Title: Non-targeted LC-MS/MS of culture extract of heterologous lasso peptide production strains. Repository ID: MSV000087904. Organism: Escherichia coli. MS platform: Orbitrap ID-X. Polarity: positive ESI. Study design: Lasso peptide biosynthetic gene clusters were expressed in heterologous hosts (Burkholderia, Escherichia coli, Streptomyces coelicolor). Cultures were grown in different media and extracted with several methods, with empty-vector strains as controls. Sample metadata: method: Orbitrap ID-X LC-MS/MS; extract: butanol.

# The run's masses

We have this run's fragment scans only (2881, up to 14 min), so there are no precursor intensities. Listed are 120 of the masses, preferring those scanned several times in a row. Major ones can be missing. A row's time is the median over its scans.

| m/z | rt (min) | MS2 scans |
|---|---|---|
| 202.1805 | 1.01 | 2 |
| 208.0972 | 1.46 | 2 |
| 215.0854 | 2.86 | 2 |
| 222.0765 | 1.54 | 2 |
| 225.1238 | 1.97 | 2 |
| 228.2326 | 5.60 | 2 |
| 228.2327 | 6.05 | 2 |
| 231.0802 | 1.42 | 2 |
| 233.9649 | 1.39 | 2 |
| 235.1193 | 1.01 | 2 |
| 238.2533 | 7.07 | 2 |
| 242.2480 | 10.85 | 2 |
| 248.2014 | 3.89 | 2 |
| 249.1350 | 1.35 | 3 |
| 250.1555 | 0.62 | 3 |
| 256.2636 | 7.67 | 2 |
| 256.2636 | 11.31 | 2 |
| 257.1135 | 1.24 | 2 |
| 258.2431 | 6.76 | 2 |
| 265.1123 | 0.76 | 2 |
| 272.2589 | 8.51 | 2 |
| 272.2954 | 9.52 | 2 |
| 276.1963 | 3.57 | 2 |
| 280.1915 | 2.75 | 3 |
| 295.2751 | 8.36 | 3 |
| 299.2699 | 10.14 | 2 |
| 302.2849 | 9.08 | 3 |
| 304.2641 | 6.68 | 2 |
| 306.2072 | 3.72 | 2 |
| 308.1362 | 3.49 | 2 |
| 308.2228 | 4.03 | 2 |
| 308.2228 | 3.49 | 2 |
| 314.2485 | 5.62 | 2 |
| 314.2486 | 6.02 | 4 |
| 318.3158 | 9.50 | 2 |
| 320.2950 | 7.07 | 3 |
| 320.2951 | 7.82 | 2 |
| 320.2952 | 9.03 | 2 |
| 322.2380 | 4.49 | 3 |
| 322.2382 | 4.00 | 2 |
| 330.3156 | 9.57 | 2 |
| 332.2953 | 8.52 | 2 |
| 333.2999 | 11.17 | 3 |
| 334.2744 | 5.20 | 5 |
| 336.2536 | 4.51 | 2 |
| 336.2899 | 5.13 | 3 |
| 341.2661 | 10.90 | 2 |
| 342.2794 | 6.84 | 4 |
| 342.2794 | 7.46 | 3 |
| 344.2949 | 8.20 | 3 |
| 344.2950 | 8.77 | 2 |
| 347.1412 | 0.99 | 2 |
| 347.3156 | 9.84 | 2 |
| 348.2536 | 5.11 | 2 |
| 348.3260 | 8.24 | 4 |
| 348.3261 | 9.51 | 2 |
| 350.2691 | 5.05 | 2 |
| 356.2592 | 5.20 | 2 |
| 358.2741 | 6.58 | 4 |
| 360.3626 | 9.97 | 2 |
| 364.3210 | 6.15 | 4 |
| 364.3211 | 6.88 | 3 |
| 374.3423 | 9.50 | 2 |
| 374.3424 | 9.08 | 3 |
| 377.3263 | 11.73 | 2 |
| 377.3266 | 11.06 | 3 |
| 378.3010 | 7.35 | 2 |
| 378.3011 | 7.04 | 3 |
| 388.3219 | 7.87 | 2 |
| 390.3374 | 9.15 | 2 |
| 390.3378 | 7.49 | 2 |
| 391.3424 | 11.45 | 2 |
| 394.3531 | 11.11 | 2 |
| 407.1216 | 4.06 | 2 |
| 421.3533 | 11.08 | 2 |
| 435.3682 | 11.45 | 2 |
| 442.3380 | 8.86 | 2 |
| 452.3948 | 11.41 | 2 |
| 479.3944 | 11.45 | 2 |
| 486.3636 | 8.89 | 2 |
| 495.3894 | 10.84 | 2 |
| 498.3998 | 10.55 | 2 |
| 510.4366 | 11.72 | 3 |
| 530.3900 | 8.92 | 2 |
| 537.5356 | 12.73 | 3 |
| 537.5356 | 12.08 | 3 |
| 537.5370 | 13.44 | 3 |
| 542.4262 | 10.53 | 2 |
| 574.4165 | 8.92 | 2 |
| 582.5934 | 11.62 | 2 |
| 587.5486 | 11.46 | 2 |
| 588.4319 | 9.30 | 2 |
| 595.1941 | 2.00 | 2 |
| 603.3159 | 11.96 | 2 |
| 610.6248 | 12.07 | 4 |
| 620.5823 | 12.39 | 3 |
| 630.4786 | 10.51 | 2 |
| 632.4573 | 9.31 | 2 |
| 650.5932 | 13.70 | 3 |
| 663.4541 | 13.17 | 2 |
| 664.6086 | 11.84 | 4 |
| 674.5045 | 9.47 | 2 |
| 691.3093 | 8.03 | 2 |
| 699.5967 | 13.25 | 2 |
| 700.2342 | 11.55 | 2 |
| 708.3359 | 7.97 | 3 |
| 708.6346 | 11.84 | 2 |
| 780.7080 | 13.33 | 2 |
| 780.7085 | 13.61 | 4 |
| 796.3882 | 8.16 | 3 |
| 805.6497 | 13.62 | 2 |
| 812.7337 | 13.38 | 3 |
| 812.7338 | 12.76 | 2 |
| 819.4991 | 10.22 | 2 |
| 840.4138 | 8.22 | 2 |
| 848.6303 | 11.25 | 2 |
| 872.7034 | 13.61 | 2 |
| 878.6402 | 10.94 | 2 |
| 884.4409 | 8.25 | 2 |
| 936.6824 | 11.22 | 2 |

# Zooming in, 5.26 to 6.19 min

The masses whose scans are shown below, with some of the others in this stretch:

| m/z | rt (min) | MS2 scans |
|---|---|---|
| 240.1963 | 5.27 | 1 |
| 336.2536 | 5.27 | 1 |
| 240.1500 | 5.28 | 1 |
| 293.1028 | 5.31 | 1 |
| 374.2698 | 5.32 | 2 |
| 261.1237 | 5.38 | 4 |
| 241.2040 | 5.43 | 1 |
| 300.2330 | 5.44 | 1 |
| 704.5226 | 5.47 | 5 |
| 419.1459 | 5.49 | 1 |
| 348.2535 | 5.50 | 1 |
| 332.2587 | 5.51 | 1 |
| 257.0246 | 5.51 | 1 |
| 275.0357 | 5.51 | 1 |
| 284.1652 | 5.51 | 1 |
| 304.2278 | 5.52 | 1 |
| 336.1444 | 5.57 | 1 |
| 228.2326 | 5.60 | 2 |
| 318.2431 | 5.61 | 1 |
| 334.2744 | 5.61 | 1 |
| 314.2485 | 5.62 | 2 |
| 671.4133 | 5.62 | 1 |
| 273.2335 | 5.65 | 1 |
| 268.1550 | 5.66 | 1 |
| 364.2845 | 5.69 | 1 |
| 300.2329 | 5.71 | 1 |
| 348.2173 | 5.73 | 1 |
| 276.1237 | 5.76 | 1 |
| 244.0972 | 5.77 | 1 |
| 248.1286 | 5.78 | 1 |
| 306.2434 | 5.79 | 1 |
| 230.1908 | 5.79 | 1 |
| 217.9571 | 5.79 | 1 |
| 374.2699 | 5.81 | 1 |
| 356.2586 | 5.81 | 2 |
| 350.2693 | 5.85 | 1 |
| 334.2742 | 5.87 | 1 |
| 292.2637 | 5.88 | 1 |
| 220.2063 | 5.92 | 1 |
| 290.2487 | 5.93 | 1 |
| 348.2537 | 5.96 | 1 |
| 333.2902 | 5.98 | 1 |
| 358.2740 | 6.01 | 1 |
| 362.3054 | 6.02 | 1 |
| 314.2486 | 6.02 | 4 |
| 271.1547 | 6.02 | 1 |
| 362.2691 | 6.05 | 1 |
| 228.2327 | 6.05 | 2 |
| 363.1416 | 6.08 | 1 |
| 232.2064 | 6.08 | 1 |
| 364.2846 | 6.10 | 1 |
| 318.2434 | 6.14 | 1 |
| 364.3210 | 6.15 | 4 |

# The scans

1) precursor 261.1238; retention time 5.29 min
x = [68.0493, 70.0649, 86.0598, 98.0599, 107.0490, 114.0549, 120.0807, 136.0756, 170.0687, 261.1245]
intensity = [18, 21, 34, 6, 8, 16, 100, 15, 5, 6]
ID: C14H17N2O3+; most likely C14H16N2O3 as [M+H]+. No structure assigned. Likely class: Carboxylic acids and derivatives.
Annotated peaks:
- 68.0493 C4H6N+
- 70.0649 C4H8N+
- 86.0598 C4H8NO+
- 98.0599 C5H8NO+
- 107.0490 C7H7O+
- 114.0549 C5H8NO2+
- 120.0807 C8H10N+
- 136.0756 C8H10NO+
- 261.1245 C14H17N2O3+ (precursor)

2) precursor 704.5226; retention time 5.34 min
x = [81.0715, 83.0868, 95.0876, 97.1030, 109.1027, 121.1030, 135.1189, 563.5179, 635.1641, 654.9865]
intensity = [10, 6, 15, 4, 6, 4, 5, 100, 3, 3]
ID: C38H75NO8P+; most likely C38H74NO8P as [M+H]+. No structure assigned. Likely class: Glycerophospholipids.
Candidates for C38H74NO8P [M+H]+, with the chance of each:
- CCCCCCCCCCCCCCCC(=O)OCC(COP(=O)(O)OCCN)OC(=O)CCCCCCCC1CC1CCCCCC 11%
- CCCCCCCCCCCCCCCC(=O)OC(COC(=O)CCCCCCCC1CC1CCCCCC)COP(=O)(O)OCCN 5%
- not listed 84%

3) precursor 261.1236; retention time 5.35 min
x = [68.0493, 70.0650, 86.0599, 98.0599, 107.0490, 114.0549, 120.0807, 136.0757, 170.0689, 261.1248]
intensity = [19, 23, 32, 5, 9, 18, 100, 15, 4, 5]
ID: C14H17N2O3+; most likely C14H16N2O3 as [M+H]+. No structure assigned. Likely class: Carboxylic acids and derivatives.
Annotated peaks:
- 68.0493 C4H6N+
- 70.0650 C4H8N+
- 86.0599 C4H8NO+
- 98.0599 C5H8NO+
- 107.0490 C7H7O+
- 114.0549 C5H8NO2+
- 120.0807 C8H10N+
- 136.0757 C8H10NO+
- 261.1248 C14H17N2O3+ (precursor)

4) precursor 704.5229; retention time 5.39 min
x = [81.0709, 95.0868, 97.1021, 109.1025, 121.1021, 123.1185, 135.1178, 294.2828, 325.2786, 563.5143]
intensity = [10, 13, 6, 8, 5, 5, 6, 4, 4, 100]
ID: Ion formula C38H75NO8P+; adduct and structure open. Likely class: Glycerophospholipids.
Annotated peaks:
- 563.5143 C33H72O4P+

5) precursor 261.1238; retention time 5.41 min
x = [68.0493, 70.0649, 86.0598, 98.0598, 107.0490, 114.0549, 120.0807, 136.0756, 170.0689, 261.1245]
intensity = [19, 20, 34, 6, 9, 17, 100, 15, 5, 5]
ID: C14H17N2O3+; most likely C14H16N2O3 as [M+H]+. No structure assigned. Likely class: Carboxylic acids and derivatives.
Annotated peaks:
- 68.0493 C4H6N+
- 70.0649 C4H8N+
- 86.0598 C4H8NO+
- 98.0598 C5H8NO+
- 107.0490 C7H7O+
- 114.0549 C5H8NO2+
- 120.0807 C8H10N+
- 136.0756 C8H10NO+
- 261.1245 C14H17N2O3+ (precursor)

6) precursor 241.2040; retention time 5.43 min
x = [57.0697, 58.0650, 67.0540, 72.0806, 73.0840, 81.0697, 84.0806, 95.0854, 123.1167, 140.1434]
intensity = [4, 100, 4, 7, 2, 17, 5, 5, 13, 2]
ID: By mass alone: 84.0806 C5H10N+, 72.0806 C4H10N+, 58.0650 C3H8N+. No formula scored well. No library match.

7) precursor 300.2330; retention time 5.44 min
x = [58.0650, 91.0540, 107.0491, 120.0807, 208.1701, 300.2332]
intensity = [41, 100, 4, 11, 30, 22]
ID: Best ion formula, uncertain: C20H30NO+.
Annotated peaks:
- 58.0650 C3H8N+
- 91.0540 C7H7+
- 107.0491 C7H7O+
- 120.0807 C8H10N+
- 208.1701 C13H22NO+ (loss of C7H8)
- 300.2332 C20H30NO+ (precursor)

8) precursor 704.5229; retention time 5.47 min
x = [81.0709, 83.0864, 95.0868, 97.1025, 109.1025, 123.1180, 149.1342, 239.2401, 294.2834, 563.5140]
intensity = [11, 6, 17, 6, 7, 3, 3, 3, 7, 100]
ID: Ion formula C38H75NO8P+; adduct and structure open. Likely class: Glycerophospholipids.
Annotated peaks:
- 83.0864 C6H11+
- 563.5140 C33H72O4P+

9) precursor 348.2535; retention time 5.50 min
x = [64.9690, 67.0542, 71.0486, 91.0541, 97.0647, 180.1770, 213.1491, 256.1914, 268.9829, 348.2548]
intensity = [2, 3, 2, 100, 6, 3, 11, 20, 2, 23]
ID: C21H34NO3+; most likely C21H34NO3 as [M]+. No structure assigned. Likely class: Benzene and substituted derivatives.
Annotated peaks:
- 91.0541 C7H7+
- 97.0647 C6H9O+
- 213.1491 C12H21O3+
- 256.1914 C14H26NO3+ (loss of C7H8)
- 348.2548 C21H34NO3+ (precursor)

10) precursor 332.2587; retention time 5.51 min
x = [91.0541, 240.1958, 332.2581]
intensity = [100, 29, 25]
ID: Ion formula C21H34NO2+; adduct and structure open.
Annotated peaks:
- 91.0541 C7H7+
- 240.1958 C14H26NO2+ (loss of C7H8)
- 332.2581 C21H34NO2+ (precursor)

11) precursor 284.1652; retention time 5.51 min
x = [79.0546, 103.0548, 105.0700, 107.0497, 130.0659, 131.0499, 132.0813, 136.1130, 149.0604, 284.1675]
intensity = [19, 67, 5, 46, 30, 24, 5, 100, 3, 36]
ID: Ion formula C18H22NO2+; adduct and structure open.
Annotated peaks:
- 79.0546 C6H7+
- 103.0548 C8H7+
- 105.0700 C8H9+
- 107.0497 C7H7O+
- 130.0659 C9H8N+
- 131.0499 C9H7O+
- 132.0813 C9H10N+
- 284.1675 C18H22NO2+ (precursor)

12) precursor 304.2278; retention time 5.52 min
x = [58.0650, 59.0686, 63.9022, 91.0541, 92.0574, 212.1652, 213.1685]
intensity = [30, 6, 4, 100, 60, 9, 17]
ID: Ion formula C19H30NO2+; adduct and structure open.
Annotated peaks:
- 58.0650 C3H8N+
- 91.0541 C7H7+
- 212.1652 C12H22NO2+ (loss of C7H8)

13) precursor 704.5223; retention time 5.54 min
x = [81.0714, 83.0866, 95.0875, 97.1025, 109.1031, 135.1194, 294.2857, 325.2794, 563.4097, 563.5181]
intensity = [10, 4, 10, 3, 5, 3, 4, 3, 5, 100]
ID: C38H75NO8P+; most likely C38H74NO8P as [M+H]+. No structure assigned. Likely class: Glycerophospholipids.
Candidates for C38H74NO8P [M+H]+, with the chance of each:
- CCCCCCCCCCCCCCCC(=O)OCC(COP(=O)(O)OCCN)OC(=O)CCCCCCCC1CC1CCCCCC 11%
- CCCCCCCCCCCCCCCC(=O)OC(COC(=O)CCCCCCCC1CC1CCCCCC)COP(=O)(O)OCCN 5%
- not listed 84%

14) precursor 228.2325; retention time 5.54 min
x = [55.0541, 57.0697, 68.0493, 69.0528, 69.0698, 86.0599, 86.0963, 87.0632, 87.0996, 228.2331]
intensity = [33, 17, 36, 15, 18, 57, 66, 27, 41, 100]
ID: C14H30NO+; most likely C14H29NO as [M+H]+. No structure assigned.
Annotated peaks:
- 55.0541 C4H7+
- 57.0697 C4H9+
- 68.0493 C4H6N+
- 69.0698 C5H9+
- 86.0599 C4H8NO+
- 86.0963 C5H12N+
- 228.2331 C14H30NO+ (precursor)

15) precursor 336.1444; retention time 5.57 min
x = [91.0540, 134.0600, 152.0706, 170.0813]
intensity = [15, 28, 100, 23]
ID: Best ion formula, uncertain: C17H22NO6+.
Annotated peaks:
- 91.0540 C7H7+
- 134.0600 C8H8NO+
- 152.0706 C8H10NO2+
- 170.0813 C8H12NO3+

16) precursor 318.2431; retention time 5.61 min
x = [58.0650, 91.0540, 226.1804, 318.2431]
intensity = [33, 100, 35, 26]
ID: Ion formula C20H32NO2+; adduct and structure open.
Annotated peaks:
- 58.0650 C3H8N+
- 91.0540 C7H7+
- 226.1804 C13H24NO2+ (loss of C7H8)
- 318.2431 C20H32NO2+ (precursor)

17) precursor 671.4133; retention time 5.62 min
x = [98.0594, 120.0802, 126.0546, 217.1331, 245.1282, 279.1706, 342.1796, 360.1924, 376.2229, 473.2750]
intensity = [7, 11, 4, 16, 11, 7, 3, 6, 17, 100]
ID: C35H55N6O7+; most likely C35H54N6O7 as [M+H]+. No structure assigned. Likely class: Polypeptides.
Annotated peaks:
- 98.0594 C5H8NO+
- 120.0802 C8H10N+
- 126.0546 C6H8NO2+
- 217.1331 C13H17N2O+
- 245.1282 C14H17N2O2+
- 279.1706 C15H23N2O3+
- 376.2229 C20H30N3O4+
- 473.2750 C25H37N4O5+
Candidates for C35H54N6O7 [M+H]+, with the chance of each:
- CC(C)CC(NC(=O)C(Cc1ccccc1)NC(=O)C1CCCN1C(=O)C1CCCN1C(=O)C(NC(=O)C(N)C(C)C)C(C)C)C(=O)O 47%
- CCC(C)C(NC(=O)C(Cc1ccccc1)NC(=O)C1CCCN1C(=O)C1CCCN1C(=O)C(NC(=O)C(N)C(C)C)C(C)C)C(=O)O (in silico) 3%
- not listed 50%

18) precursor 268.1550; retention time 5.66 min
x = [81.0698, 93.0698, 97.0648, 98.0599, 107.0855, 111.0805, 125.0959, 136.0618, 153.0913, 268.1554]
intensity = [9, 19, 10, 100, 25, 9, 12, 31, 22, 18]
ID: Ion formula C14H22NO4+; adduct and structure open.
Annotated peaks:
- 81.0698 C6H9+
- 93.0698 C7H9+
- 97.0648 C6H9O+
- 98.0599 C5H8NO+
- 107.0855 C8H11+
- 111.0805 C7H11O+
- 125.0959 C8H13O+
- 153.0913 C9H13O2+
- 268.1554 C14H22NO4+ (precursor)

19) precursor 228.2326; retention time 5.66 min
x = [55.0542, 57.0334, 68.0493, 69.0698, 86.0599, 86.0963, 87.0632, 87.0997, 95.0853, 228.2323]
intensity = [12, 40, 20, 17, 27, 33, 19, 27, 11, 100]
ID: C14H30NO+; most likely C14H29NO as [M+H]+. No structure assigned.
Annotated peaks:
- 55.0542 C4H7+
- 57.0334 C3H5O+
- 68.0493 C4H6N+
- 69.0698 C5H9+
- 86.0599 C4H8NO+
- 86.0963 C5H12N+
- 95.0853 C7H11+
- 228.2323 C14H30NO+ (precursor)

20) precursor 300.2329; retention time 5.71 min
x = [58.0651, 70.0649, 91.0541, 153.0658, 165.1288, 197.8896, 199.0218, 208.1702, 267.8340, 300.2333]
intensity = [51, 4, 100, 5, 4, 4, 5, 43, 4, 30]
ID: Best ion formula, uncertain: C20H30NO+.
Annotated peaks:
- 58.0651 C3H8N+
- 70.0649 C4H8N+
- 91.0541 C7H7+
- 208.1702 C13H22NO+ (loss of C7H8)
- 300.2333 C20H30NO+ (precursor)

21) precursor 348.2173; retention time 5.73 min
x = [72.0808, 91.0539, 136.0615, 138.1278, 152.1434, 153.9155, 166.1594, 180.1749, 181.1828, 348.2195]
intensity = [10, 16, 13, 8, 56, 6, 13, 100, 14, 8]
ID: Best ion formula, uncertain: C20H30NO4+.
Annotated peaks:
- 72.0808 C4H10N+
- 91.0539 C7H7+
- 138.1278 C9H16N+
- 152.1434 C10H18N+
- 166.1594 C11H20N+
- 180.1749 C12H22N+
- 348.2195 C20H30NO4+ (precursor)

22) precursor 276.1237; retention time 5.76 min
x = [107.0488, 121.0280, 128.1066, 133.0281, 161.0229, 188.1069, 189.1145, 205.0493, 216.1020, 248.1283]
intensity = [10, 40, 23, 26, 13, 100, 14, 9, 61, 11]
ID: Ion formula C15H18NO4+; adduct and structure open.
Annotated peaks:
- 107.0488 C7H7O+
- 121.0280 C7H5O2+
- 128.1066 C7H14NO+
- 133.0281 C8H5O2+
- 161.0229 C9H5O3+
- 188.1069 C12H14NO+ (loss of C3H4O3)
- 189.1145 C12H15NO+•
- 205.0493 C11H9O4+ (loss of C4H9N)
- 216.1020 C13H14NO2+ (loss of C2H4O2)
- 248.1283 C14H18NO3+ (loss of CO)

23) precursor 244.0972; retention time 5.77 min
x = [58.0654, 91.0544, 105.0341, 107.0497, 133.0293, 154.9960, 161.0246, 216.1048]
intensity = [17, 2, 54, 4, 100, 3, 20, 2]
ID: Best ion formula, uncertain: C14H14NO3+. This ion alone may not settle the call.

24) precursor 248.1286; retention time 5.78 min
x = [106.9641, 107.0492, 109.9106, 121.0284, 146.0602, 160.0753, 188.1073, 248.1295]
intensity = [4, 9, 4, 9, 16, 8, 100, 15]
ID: C14H18NO3+; most likely C14H17NO3 as [M+H]+. No structure assigned.
Annotated peaks:
- 107.0492 C7H7O+
- 121.0284 C7H5O2+
- 146.0602 C9H8NO+
- 160.0753 C10H10NO+ (loss of C4H8O2)
- 188.1073 C12H14NO+ (loss of C2H4O2)
- 248.1295 C14H18NO3+ (precursor)

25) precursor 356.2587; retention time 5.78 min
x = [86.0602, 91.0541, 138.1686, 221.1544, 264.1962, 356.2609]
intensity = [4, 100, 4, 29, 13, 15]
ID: C23H34NO2+; most likely C23H33NO2 as [M+H]+. No structure assigned.
Annotated peaks:
- 86.0602 C4H8NO+
- 91.0541 C7H7+
- 264.1962 C16H26NO2+ (loss of C7H8)
- 356.2609 C23H34NO2+ (precursor)

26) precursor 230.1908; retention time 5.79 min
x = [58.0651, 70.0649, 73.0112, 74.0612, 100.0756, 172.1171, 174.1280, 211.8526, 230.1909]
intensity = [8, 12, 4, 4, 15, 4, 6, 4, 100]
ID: Best ion formula, uncertain: C16H24N+.

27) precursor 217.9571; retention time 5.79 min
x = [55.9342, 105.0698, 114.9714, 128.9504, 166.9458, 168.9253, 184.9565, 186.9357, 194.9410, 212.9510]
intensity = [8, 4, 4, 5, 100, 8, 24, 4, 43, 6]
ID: Reads as inorganic or metal-containing ion.

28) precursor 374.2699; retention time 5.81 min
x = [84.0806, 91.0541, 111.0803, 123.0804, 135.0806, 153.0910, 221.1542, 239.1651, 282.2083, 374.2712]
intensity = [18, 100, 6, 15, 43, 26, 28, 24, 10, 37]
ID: Ion formula C23H36NO3+; adduct and structure open.
Annotated peaks:
- 84.0806 C5H10N+
- 91.0541 C7H7+
- 111.0803 C7H11O+
- 123.0804 C8H11O+
- 135.0806 C9H11O+
- 153.0910 C9H13O2+
- 221.1542 C14H21O2+
- 374.2712 C23H36NO3+ (precursor)

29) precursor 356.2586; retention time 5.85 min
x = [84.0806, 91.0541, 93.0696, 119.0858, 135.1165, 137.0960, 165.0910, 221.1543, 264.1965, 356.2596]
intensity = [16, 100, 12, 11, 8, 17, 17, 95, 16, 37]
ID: Ion formula C23H34NO2+; adduct and structure open.
Annotated peaks:
- 84.0806 C5H10N+
- 91.0541 C7H7+
- 93.0696 C7H9+
- 119.0858 C9H11+
- 135.1165 C10H15+
- 137.0960 C9H13O+
- 165.0910 C10H13O2+
- 221.1543 C14H21O2+
- 356.2596 C23H34NO2+ (precursor)

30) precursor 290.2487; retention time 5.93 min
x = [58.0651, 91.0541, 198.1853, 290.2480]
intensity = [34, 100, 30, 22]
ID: C19H32NO+; most likely C19H32NO as [M]+. No structure assigned. Likely class: Benzene and substituted derivatives.
Annotated peaks:
- 58.0651 C3H8N+
- 91.0541 C7H7+
- 198.1853 C12H24NO+ (loss of C7H8)
- 290.2480 C19H32NO+ (precursor)
Candidates for C19H32NO [M]+, with the chance of each:
- CC(=O)CCCCCCCC[N+](C)(C)Cc1ccccc1 (in silico) 23%
- not listed 77%

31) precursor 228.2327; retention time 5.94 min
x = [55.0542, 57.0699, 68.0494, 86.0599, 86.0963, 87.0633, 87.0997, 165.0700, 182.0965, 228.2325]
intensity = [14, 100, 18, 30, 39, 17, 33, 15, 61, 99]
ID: Best ion formula, uncertain: C14H30NO+.
Annotated peaks:
- 55.0542 C4H7+
- 57.0699 C4H9+
- 68.0494 C4H6N+
- 86.0599 C4H8NO+
- 86.0963 C5H12N+
- 228.2325 C14H30NO+ (precursor)
Candidates for C14H29NO [M+H]+, with the chance of each:
- Tetradecanamide, CCCCCCCCCCCCCC(N)=O 25%
- not listed 75%

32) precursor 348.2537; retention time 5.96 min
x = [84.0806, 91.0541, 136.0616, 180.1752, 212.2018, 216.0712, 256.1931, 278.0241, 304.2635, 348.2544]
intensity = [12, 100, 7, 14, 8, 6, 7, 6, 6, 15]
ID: C21H34NO3+; most likely C21H34NO3 as [M]+. No structure assigned.
Annotated peaks:
- 84.0806 C5H10N+
- 91.0541 C7H7+
- 180.1752 C12H22N+
- 304.2635 C20H34NO+ (loss of CO2)
- 348.2544 C21H34NO3+ (precursor)

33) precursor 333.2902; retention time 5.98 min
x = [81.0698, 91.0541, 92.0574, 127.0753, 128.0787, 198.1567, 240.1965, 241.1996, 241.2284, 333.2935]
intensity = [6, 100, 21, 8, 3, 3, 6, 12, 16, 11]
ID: Best ion formula, uncertain: C21H37N2O+.
Annotated peaks:
- 81.0698 C6H9+
- 91.0541 C7H7+
- 333.2935 C21H37N2O+ (precursor)
Candidates for C21H37N2O [M]+, with the chance of each:
- benzyl-[2-(decylamino)-2-oxoethyl]-dimethylazanium, CCCCCCCCCCNC(=O)C[N+](C)(C)Cc1ccccc1 11%
- not listed 89%

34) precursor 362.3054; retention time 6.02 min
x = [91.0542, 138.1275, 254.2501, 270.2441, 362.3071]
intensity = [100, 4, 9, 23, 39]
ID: [M]+ of C23H40NO2; probably C[N+](C)(CCCCCCCCCCCCCC(=O)O)Cc1ccccc1 or a near isomer.
Annotated peaks:
- 91.0542 C7H7+
- 138.1275 C9H16N+
- 362.3071 C23H40NO2+ (precursor)

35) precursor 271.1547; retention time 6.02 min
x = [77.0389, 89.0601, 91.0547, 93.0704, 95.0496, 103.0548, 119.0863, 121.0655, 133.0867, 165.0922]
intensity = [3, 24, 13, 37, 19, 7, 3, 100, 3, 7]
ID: [M+H]+ of C14H22O5, probably 2-[2-[2-(2-phenoxyethoxy)ethoxy]ethoxy]ethanol, OCCOCCOCCOCCOc1ccccc1. Likely class: Phenol ethers.
Annotated peaks:
- 89.0601 C4H9O2+ (piece *CCOCCO)
- 91.0547 C7H7+
- 93.0704 C7H9+
- 95.0496 C6H7O+ (piece *Oc1ccccc1)
- 103.0548 C8H7+
- 121.0655 C8H9O+ (piece *CCOc1ccccc1)
Candidates for C14H22O5 [M+H]+, with the chance of each:
- 2-[2-[2-(2-phenoxyethoxy)ethoxy]ethoxy]ethanol, OCCOCCOCCOCCOc1ccccc1 77%
- not listed 23%

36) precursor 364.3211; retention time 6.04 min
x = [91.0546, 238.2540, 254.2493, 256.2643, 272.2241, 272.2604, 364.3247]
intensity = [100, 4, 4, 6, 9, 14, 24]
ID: [M]+ of C23H42NO2; a weak lead is benzoxonium chloride, CCCCCCCCCCCC[N+](CCO)(CCO)Cc1ccccc1 or something close to it. Likely class: Benzene and substituted derivatives.
Annotated peaks:
- 91.0546 C7H7+
- 364.3247 C23H42NO2+ (precursor)

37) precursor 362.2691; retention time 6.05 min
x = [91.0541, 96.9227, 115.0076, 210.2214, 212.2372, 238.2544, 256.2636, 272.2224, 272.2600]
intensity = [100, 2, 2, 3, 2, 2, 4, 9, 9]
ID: Best ion formula, uncertain: C22H36NO3+.
Annotated peaks:
- 91.0541 C7H7+
- 272.2224 C15H30NO3+ (loss of C7H6)

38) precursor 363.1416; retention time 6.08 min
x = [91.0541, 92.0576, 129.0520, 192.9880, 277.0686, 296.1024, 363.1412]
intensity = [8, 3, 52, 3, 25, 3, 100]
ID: Tentative formulas, best first: C17H24NaO7+, score 0.53. If right, neutral C17H24O7, [M+Na]+. Under C17H24NaO7+: peaks explained: 277.0686 C12H14NaO6+, 129.0520 C4H10NaO3+, 91.0541 C7H7+. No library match.

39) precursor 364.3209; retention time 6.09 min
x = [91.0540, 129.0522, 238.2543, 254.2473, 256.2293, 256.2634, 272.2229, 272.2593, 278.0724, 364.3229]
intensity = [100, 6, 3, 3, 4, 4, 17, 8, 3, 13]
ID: [M]+ of C23H42NO2; a weak lead is benzoxonium chloride, CCCCCCCCCCCC[N+](CCO)(CCO)Cc1ccccc1 or something close to it. Likely class: Benzene and substituted derivatives.
Annotated peaks:
- 91.0540 C7H7+
- 364.3229 C23H42NO2+ (precursor)

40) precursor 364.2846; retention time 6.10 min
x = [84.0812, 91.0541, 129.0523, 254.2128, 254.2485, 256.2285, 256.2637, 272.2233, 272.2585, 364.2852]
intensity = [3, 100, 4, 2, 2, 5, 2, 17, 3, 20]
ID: C22H38NO3+; most likely C22H38NO3 as [M]+. No structure assigned.
Annotated peaks:
- 91.0541 C7H7+
- 364.2852 C22H38NO3+ (precursor)
Candidates for C22H38NO3 [M]+, with the chance of each:
- C[N+](C)(CCCCCCCCCCCC(O)C(=O)O)Cc1ccccc1 (in silico) 15%
- not listed 85%

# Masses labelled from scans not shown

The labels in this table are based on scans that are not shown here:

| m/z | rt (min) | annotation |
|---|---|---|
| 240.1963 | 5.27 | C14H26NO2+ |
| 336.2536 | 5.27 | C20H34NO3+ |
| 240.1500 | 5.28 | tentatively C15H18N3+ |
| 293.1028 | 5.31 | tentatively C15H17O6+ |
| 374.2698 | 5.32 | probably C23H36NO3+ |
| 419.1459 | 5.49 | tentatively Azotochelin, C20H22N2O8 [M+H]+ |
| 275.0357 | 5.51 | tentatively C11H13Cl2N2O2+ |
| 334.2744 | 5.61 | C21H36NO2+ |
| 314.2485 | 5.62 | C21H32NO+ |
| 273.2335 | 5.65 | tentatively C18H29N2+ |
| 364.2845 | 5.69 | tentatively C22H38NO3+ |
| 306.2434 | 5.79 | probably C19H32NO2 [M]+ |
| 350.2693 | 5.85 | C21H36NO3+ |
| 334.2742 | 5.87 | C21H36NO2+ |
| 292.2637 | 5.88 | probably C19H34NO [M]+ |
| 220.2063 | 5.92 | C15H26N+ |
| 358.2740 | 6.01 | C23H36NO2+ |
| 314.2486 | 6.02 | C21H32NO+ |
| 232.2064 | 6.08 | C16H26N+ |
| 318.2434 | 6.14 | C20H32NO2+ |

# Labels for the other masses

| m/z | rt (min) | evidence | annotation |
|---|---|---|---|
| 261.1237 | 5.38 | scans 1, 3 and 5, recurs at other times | probably C14H16N2O3 [M+H]+ (perhaps background, or a peak's tail) |
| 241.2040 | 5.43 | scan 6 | unknown |
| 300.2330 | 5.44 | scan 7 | tentatively C20H30NO+ |
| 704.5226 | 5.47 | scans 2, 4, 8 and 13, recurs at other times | probably C38H74NO8P [M+H]+ (perhaps background, or a peak's tail) |
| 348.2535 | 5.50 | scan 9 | probably C21H34NO3 [M]+ |
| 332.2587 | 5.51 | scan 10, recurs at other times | C21H34NO2+ (perhaps background, or a peak's tail) |
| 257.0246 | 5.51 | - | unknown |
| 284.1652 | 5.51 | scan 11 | C18H22NO2+ |
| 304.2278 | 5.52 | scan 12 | C19H30NO2+ |
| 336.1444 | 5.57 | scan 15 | tentatively C17H22NO6+ |
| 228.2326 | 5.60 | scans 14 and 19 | probably C14H29NO [M+H]+ |
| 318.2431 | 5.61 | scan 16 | C20H32NO2+ |
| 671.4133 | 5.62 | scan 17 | probably C35H54N6O7 [M+H]+ |
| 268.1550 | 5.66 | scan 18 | C14H22NO4+ |
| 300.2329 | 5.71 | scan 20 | tentatively C20H30NO+ |
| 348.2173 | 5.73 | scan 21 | tentatively C20H30NO4+ |
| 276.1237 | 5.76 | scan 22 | C15H18NO4+ |
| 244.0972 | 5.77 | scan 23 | tentatively C14H14NO3+ |
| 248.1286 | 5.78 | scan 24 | probably C14H17NO3 [M+H]+ |
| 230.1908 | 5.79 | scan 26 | tentatively C16H24N+ |
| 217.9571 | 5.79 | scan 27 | probably an inorganic or metal-containing ion |
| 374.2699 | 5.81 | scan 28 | C23H36NO3+ |
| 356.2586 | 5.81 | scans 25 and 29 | probably C23H33NO2 [M+H]+ |
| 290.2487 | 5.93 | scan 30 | probably C19H32NO [M]+ |
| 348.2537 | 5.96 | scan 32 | probably C21H34NO3 [M]+ |
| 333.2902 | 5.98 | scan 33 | tentatively C21H37N2O+ |
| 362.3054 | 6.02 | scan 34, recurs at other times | likely C[N+](C)(CCCCCCCCCCCCCC(=O)O)Cc1ccccc1 or an isomer, C23H40NO2 [M]+ (perhaps background, or a peak's tail) |
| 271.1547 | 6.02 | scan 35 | likely 2-[2-[2-(2-phenoxyethoxy)ethoxy]ethoxy]ethanol, C14H22O5 [M+H]+, usually a lab contaminant |
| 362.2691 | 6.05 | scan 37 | tentatively C22H36NO3+ |
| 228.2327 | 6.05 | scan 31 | tentatively C14H30NO+ |
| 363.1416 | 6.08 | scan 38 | unknown |
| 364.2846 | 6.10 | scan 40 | probably C22H38NO3 [M]+ |
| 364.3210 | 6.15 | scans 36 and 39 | tentatively benzoxonium chloride or an isomer, C23H42NO2 [M]+, usually a lab contaminant |